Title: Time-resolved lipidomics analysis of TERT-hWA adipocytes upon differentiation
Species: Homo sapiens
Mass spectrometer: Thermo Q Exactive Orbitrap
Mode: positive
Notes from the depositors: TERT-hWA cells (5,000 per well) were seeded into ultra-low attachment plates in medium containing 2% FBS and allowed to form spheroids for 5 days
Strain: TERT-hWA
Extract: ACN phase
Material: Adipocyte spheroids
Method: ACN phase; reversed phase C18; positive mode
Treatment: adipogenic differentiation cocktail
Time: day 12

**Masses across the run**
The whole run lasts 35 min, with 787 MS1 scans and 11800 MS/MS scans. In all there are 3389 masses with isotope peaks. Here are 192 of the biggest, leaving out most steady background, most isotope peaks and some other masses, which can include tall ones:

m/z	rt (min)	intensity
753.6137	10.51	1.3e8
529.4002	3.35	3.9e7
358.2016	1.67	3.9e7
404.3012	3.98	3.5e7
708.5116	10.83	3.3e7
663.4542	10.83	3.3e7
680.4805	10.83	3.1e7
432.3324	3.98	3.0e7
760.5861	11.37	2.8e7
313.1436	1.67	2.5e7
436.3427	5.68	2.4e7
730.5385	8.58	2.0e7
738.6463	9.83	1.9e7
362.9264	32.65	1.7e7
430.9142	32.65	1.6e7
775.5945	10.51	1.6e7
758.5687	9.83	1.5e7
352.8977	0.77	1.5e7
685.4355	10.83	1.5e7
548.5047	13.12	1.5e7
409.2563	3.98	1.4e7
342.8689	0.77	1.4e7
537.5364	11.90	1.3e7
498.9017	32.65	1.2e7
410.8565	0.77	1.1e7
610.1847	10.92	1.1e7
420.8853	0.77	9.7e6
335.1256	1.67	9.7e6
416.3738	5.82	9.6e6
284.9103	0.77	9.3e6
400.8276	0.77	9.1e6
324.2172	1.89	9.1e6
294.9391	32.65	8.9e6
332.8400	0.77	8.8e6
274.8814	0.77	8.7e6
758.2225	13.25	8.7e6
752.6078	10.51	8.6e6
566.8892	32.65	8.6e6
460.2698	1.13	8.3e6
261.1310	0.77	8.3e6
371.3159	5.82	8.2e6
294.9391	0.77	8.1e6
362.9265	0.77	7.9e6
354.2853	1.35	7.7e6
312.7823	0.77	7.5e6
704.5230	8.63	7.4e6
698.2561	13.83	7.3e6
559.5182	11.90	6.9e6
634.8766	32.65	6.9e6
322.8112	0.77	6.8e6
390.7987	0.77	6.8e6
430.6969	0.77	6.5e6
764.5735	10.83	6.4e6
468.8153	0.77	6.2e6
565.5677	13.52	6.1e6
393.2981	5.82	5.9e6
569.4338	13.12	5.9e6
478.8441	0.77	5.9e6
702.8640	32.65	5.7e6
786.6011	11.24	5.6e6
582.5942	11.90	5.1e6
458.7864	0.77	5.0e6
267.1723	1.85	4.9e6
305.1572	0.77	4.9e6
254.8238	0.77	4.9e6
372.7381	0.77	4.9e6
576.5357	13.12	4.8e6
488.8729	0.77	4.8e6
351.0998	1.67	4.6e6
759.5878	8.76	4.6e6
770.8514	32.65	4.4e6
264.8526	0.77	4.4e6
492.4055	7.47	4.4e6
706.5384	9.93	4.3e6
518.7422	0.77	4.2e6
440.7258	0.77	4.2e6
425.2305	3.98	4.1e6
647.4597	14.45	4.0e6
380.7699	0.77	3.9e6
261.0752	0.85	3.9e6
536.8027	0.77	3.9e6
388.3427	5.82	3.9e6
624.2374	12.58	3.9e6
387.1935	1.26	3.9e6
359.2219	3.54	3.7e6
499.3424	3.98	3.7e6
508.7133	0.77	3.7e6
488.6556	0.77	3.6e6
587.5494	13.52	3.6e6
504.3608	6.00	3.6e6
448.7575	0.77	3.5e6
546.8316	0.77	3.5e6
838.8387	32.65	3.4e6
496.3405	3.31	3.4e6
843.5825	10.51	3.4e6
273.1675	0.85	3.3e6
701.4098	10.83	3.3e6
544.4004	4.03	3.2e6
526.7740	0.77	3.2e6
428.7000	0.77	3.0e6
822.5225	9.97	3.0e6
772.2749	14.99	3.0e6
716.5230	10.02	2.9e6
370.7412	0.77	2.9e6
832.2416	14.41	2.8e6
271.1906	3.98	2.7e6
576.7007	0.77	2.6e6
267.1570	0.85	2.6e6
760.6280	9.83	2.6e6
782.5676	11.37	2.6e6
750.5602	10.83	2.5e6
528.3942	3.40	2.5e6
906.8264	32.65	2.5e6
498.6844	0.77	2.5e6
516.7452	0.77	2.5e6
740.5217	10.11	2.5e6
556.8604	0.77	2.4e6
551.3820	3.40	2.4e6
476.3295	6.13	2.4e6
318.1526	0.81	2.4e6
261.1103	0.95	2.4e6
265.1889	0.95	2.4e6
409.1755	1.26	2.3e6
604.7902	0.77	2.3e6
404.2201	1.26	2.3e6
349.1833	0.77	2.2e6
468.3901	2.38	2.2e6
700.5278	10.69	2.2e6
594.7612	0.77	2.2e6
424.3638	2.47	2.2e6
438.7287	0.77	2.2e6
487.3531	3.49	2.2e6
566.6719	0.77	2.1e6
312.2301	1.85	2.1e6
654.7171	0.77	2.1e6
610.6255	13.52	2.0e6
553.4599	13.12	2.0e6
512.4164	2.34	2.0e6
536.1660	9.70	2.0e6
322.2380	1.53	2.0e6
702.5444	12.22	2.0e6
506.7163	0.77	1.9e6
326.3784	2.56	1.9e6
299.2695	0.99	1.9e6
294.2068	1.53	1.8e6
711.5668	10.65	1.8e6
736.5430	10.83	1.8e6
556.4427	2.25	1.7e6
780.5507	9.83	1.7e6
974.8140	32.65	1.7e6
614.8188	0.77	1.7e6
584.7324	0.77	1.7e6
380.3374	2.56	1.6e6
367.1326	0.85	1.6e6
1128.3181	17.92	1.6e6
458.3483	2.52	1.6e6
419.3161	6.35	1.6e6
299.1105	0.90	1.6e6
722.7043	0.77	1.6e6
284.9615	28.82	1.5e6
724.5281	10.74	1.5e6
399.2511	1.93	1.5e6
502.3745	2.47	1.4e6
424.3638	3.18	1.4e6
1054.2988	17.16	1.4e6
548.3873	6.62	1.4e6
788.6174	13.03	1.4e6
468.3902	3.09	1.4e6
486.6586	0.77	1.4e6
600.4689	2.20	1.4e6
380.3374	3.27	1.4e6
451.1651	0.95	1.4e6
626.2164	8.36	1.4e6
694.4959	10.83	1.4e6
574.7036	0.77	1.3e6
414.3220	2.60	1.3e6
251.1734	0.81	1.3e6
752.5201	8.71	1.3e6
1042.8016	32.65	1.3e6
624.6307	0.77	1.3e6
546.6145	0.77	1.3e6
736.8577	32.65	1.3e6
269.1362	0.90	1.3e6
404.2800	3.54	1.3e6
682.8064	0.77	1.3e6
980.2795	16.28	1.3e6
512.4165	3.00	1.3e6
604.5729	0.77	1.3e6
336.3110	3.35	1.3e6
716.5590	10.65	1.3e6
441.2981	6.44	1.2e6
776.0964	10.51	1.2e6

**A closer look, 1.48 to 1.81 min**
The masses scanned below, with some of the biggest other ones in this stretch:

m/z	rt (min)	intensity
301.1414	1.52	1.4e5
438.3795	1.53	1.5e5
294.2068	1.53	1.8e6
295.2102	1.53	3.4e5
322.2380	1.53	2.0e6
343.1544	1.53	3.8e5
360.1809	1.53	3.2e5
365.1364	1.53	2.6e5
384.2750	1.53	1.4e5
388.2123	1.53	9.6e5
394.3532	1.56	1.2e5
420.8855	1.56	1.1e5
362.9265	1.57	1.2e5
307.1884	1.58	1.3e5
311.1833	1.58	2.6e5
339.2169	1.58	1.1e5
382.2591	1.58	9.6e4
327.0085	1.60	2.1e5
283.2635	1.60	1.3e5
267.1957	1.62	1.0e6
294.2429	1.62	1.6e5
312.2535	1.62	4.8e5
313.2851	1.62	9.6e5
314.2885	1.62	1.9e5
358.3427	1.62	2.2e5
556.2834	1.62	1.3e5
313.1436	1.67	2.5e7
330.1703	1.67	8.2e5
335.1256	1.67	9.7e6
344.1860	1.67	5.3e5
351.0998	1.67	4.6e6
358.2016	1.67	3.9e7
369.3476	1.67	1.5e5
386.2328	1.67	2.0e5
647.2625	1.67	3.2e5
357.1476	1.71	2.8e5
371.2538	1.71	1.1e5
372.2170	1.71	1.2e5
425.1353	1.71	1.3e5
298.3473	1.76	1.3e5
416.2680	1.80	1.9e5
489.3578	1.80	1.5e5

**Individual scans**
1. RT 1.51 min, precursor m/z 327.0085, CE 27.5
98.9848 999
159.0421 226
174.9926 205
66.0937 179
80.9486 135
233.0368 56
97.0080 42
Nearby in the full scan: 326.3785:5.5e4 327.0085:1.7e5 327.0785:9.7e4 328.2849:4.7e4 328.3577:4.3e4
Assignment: Ion formula probably C9H19Cl3O4P+. The spectrum may be mixed.

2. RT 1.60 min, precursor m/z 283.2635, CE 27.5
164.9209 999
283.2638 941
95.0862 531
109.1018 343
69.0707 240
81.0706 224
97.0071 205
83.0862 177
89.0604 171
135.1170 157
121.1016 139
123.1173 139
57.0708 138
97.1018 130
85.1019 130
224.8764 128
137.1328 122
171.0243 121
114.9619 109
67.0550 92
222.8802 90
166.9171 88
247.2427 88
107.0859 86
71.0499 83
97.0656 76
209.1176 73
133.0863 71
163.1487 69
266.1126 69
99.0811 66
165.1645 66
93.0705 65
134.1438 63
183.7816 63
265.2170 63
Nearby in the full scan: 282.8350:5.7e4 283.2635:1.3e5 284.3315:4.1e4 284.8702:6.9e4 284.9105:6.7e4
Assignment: Likely formula C18H34O2 ([M+H]+, ion C18H35O2+). The spectrum may be mixed.
Peak formulas, by exact mass:
  m/z 283.2638 C18H35O2+ precursor
  m/z 247.2427 C18H31+ (loss of 2 H2O)
  m/z 165.1645 C12H21+
  m/z 137.1328 C10H17+
  m/z 135.1170 C10H15+
  m/z 123.1173 C9H15+
  m/z 121.1016 C9H13+
  m/z 109.1018 C8H13+
  m/z 107.0859 C8H11+
  m/z 99.0811 C6H11O+
  m/z 97.1018 C7H13+
  m/z 97.0656 C6H9O+
  m/z 95.0862 C7H11+
  m/z 93.0705 C7H9+
  m/z 85.1019 C6H13+
  m/z 83.0862 C6H11+
  m/z 81.0706 C6H9+
  m/z 71.0499 C4H7O+
  m/z 69.0707 C5H9+
  m/z 67.0550 C5H7+
  m/z 57.0708 C4H9+

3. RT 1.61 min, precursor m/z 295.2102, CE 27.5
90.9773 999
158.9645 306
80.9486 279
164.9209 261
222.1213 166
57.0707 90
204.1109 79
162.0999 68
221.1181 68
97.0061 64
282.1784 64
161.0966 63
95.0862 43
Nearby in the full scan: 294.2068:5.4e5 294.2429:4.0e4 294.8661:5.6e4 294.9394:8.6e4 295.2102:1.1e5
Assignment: The ion is C17H28NO3+. What was isolated is the M+1 isotope of that ion. The spectrum may be mixed.

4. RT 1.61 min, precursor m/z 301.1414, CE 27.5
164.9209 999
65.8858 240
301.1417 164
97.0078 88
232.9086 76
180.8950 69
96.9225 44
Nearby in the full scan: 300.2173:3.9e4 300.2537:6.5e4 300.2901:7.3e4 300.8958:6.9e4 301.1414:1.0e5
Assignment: The ion is C16H22NaO4+. This ion alone may not settle the call. Some main peaks are unassigned, so the spectrum may be mixed. The spectrum may be mixed.

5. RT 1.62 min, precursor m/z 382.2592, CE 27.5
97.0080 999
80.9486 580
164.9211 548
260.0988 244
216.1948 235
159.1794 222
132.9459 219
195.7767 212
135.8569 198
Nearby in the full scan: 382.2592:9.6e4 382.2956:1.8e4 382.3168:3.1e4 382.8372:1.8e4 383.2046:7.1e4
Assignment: Ion formula probably C21H36NO5+. This scan alone may not settle the call. Some main peaks are unassigned, so the spectrum may be mixed.

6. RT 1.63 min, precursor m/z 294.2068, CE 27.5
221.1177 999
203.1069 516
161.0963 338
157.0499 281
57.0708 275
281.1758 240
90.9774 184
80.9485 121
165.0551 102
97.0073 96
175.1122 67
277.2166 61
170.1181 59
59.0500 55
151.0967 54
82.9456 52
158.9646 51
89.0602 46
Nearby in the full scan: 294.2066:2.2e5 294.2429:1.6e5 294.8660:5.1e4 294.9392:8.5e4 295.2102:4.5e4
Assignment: The ion is C17H28NO3+. This scan alone may not settle the call. The spectrum may be mixed.
Peak formulas, by exact mass:
  m/z 221.1177 C13H17O3+ (loss of C4H11N)
  m/z 175.1122 C12H15O+
  m/z 170.1181 C9H16NO2+
  m/z 165.0551 C9H9O3+
  m/z 161.0963 C11H13O+
  m/z 59.0500 C3H7O+
  m/z 57.0708 C4H9+

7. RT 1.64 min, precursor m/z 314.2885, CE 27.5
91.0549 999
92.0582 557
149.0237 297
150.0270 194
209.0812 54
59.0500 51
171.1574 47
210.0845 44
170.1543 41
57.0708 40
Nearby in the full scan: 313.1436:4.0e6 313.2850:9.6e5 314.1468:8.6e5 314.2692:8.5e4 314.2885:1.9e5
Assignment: Likely formula C18H36N2O2 ([M+H]+, ion C18H37N2O2+). What was isolated is the M+1 isotope of that ion. The spectrum may be mixed.

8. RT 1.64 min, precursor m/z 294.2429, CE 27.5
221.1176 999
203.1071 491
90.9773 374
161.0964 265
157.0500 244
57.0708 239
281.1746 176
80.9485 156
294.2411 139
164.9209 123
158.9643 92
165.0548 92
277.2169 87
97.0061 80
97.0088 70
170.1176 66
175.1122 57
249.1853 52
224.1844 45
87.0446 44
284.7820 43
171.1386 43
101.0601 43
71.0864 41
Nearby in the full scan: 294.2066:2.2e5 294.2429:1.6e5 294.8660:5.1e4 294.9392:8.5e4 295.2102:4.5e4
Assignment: The ion is C18H32NO2+. This ion alone may not settle the call. Some main peaks are unassigned, so the spectrum may be mixed. The spectrum may be mixed.

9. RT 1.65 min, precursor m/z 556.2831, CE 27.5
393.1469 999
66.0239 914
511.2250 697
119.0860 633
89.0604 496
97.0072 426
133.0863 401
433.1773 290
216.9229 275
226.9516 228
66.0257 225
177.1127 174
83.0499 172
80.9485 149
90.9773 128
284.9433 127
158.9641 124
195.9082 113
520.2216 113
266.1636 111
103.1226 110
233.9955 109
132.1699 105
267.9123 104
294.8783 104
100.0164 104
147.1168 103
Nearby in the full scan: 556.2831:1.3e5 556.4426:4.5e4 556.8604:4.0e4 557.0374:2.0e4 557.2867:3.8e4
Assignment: Losses from the precursor: C2H7N to 511.2250. Low-mass fragments fit 147.1168 C11H15+, 133.0863 C6H13O3+, 119.0860 C9H11+, 89.0604 C4H9O2+.

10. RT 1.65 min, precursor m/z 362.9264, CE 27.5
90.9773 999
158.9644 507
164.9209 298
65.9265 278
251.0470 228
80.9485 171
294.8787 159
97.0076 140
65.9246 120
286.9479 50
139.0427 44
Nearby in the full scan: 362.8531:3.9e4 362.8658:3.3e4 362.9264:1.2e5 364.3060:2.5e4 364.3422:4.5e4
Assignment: Likely salt cluster ion. The spectrum may be mixed.

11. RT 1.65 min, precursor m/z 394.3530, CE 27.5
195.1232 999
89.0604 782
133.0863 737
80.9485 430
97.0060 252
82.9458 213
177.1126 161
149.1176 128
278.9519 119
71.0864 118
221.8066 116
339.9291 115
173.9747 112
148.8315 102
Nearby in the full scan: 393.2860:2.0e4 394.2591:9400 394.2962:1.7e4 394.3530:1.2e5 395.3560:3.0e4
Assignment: Likely formula C21H44O5 ([M+NH4]+, ion C21H48NO5+). This scan alone may not settle the call.
Peak formulas, by exact mass:
  m/z 195.1232 C8H19O5+
  m/z 149.1176 C7H17O3+
  m/z 71.0864 C5H11+
Chance of each structure for C21H44O5 [M+NH4]+:
  2-[2-[2-(2-tridecoxyethoxy)ethoxy]ethoxy]ethanol, CCCCCCCCCCCCCOCCOCCOCCOCCO (0.18)
  CCCCCCCCCCCC(C)OCCOCCOCCOCCO (in silico) (0.03)
  other (0.79)

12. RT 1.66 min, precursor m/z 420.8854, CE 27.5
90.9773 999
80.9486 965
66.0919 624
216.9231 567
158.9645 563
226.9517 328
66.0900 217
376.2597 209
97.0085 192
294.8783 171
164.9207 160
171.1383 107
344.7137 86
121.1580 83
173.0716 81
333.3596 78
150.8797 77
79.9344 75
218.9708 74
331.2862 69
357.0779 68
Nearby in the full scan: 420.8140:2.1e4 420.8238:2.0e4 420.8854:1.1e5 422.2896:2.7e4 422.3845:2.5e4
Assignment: Likely inorganic or metal-containing ion.

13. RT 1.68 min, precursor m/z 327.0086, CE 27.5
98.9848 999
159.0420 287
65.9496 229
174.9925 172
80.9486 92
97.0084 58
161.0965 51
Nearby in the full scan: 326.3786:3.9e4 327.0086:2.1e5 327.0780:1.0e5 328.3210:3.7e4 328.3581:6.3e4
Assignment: Ion formula probably C9H19Cl3O4P+.

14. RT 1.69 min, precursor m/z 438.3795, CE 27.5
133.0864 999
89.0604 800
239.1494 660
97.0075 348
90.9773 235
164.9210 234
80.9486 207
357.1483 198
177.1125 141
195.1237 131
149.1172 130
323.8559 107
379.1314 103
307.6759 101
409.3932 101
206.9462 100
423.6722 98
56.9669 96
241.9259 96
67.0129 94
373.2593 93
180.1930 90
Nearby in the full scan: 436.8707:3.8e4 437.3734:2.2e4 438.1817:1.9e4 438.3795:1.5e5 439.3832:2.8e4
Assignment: Likely formula C23H48O6 ([M+NH4]+, ion C23H52NO6+). This scan alone may not settle the call.
Peak formulas, by exact mass:
  m/z 239.1494 C10H23O6+
  m/z 195.1237 C8H19O5+
  m/z 149.1172 C7H17O3+
Chance of each structure for C23H48O6 [M+NH4]+:
  2-[2-[2-[2-(2-tridecoxyethoxy)ethoxy]ethoxy]ethoxy]ethanol, CCCCCCCCCCCCCOCCOCCOCCOCCOCCO (0.25)
  CCCCCCCCCCCC(C)OCCOCCOCCOCCOCCO (in silico) (0.04)
  other (0.71)

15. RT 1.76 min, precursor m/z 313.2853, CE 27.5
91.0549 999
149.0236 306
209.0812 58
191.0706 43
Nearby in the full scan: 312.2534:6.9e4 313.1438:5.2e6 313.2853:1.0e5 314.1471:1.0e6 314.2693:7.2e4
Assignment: Ion formula probably C18H37N2O2+. The spectrum may be mixed.
Peak formulas, by exact mass:
  m/z 91.0549 C7H7+

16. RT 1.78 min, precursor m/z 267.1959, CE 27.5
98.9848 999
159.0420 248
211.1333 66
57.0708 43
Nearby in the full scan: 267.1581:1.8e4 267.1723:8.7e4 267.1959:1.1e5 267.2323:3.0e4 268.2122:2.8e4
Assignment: The ion is C16H27O3+. This scan alone may not settle the call. Some main peaks are unassigned, so the spectrum may be mixed. The spectrum may be mixed.

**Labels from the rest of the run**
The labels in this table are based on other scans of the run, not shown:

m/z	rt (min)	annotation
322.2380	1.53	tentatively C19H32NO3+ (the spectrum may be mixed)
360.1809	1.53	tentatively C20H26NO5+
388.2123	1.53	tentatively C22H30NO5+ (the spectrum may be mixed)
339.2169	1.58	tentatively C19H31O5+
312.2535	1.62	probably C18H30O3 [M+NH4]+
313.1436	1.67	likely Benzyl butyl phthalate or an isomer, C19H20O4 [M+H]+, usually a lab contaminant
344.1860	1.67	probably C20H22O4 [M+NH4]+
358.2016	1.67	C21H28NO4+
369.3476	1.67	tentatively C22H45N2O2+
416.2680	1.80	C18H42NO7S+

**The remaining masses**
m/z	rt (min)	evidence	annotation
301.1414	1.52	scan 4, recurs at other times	probably C16H22NaO4+ (the spectrum may be mixed) (perhaps background, or a peak's tail)
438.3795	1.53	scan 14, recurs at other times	probably C23H48O6 [M+NH4]+ (perhaps background, or a peak's tail)
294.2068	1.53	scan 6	probably C17H28NO3+ (the spectrum may be mixed)
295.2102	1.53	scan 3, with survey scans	probably an isotope peak of 294.2068
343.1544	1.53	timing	probably [M+H]+ of the molecule that gives 360.1809 (tentatively C20H22O5)
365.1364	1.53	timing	probably [M+Na]+ of the molecule that gives 360.1809 (tentatively C20H22O5)
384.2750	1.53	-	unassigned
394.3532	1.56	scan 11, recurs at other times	probably C21H44O5 [M+NH4]+ (perhaps background, or a peak's tail)
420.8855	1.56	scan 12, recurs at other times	probably an inorganic or metal-containing ion (perhaps background, or a peak's tail)
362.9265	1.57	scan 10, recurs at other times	probably a salt cluster ion (perhaps background, or a peak's tail)
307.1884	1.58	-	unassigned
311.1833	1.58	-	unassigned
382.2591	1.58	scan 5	tentatively C21H36NO5+ (the spectrum may be mixed)
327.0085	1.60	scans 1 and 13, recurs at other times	tentatively C9H19Cl3O4P+ (the spectrum may be mixed) (perhaps background, or a peak's tail)
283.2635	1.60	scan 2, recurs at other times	probably C18H34O2 [M+H]+ (the spectrum may be mixed) (perhaps background, or a peak's tail)
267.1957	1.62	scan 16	probably C16H27O3+ (the spectrum may be mixed)
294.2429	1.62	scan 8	probably C18H32NO2+ (the spectrum may be mixed)
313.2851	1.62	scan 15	tentatively C18H37N2O2+ (the spectrum may be mixed)
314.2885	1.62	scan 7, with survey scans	probably an isotope peak of 313.2851
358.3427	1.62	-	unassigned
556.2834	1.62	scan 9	unassigned
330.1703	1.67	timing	probably [M+NH4]+ of the molecule that gives 313.1436 (likely Benzyl butyl phthalate or an isomer), usually a lab contaminant
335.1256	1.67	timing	probably [M+Na]+ of the molecule that gives 313.1436 (likely Benzyl butyl phthalate or an isomer), usually a lab contaminant
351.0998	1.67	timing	probably [M+K]+ of the molecule that gives 313.1436 (likely Benzyl butyl phthalate or an isomer), usually a lab contaminant
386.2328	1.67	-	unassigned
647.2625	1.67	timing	probably [2M+Na]+ of the molecule that gives 313.1436 (likely Benzyl butyl phthalate or an isomer), usually a lab contaminant
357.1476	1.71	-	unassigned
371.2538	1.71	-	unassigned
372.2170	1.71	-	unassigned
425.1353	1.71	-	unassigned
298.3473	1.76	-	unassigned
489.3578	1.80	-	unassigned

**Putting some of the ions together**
- At 1.53 min, 3 masses probably come from one molecule, C20H22O5: 360.1809 [M+NH4]+, 343.1544 [M+H]+ and 365.1364 [M+Na]+.
- At 1.67 min, 5 masses probably come from one molecule, likely Benzyl butyl phthalate or an isomer (C19H20O4), usually a lab contaminant: 313.1436 [M+H]+, 335.1256 [M+Na]+, 330.1703 [M+NH4]+, 351.0998 [M+K]+ and 647.2625 [2M+Na]+.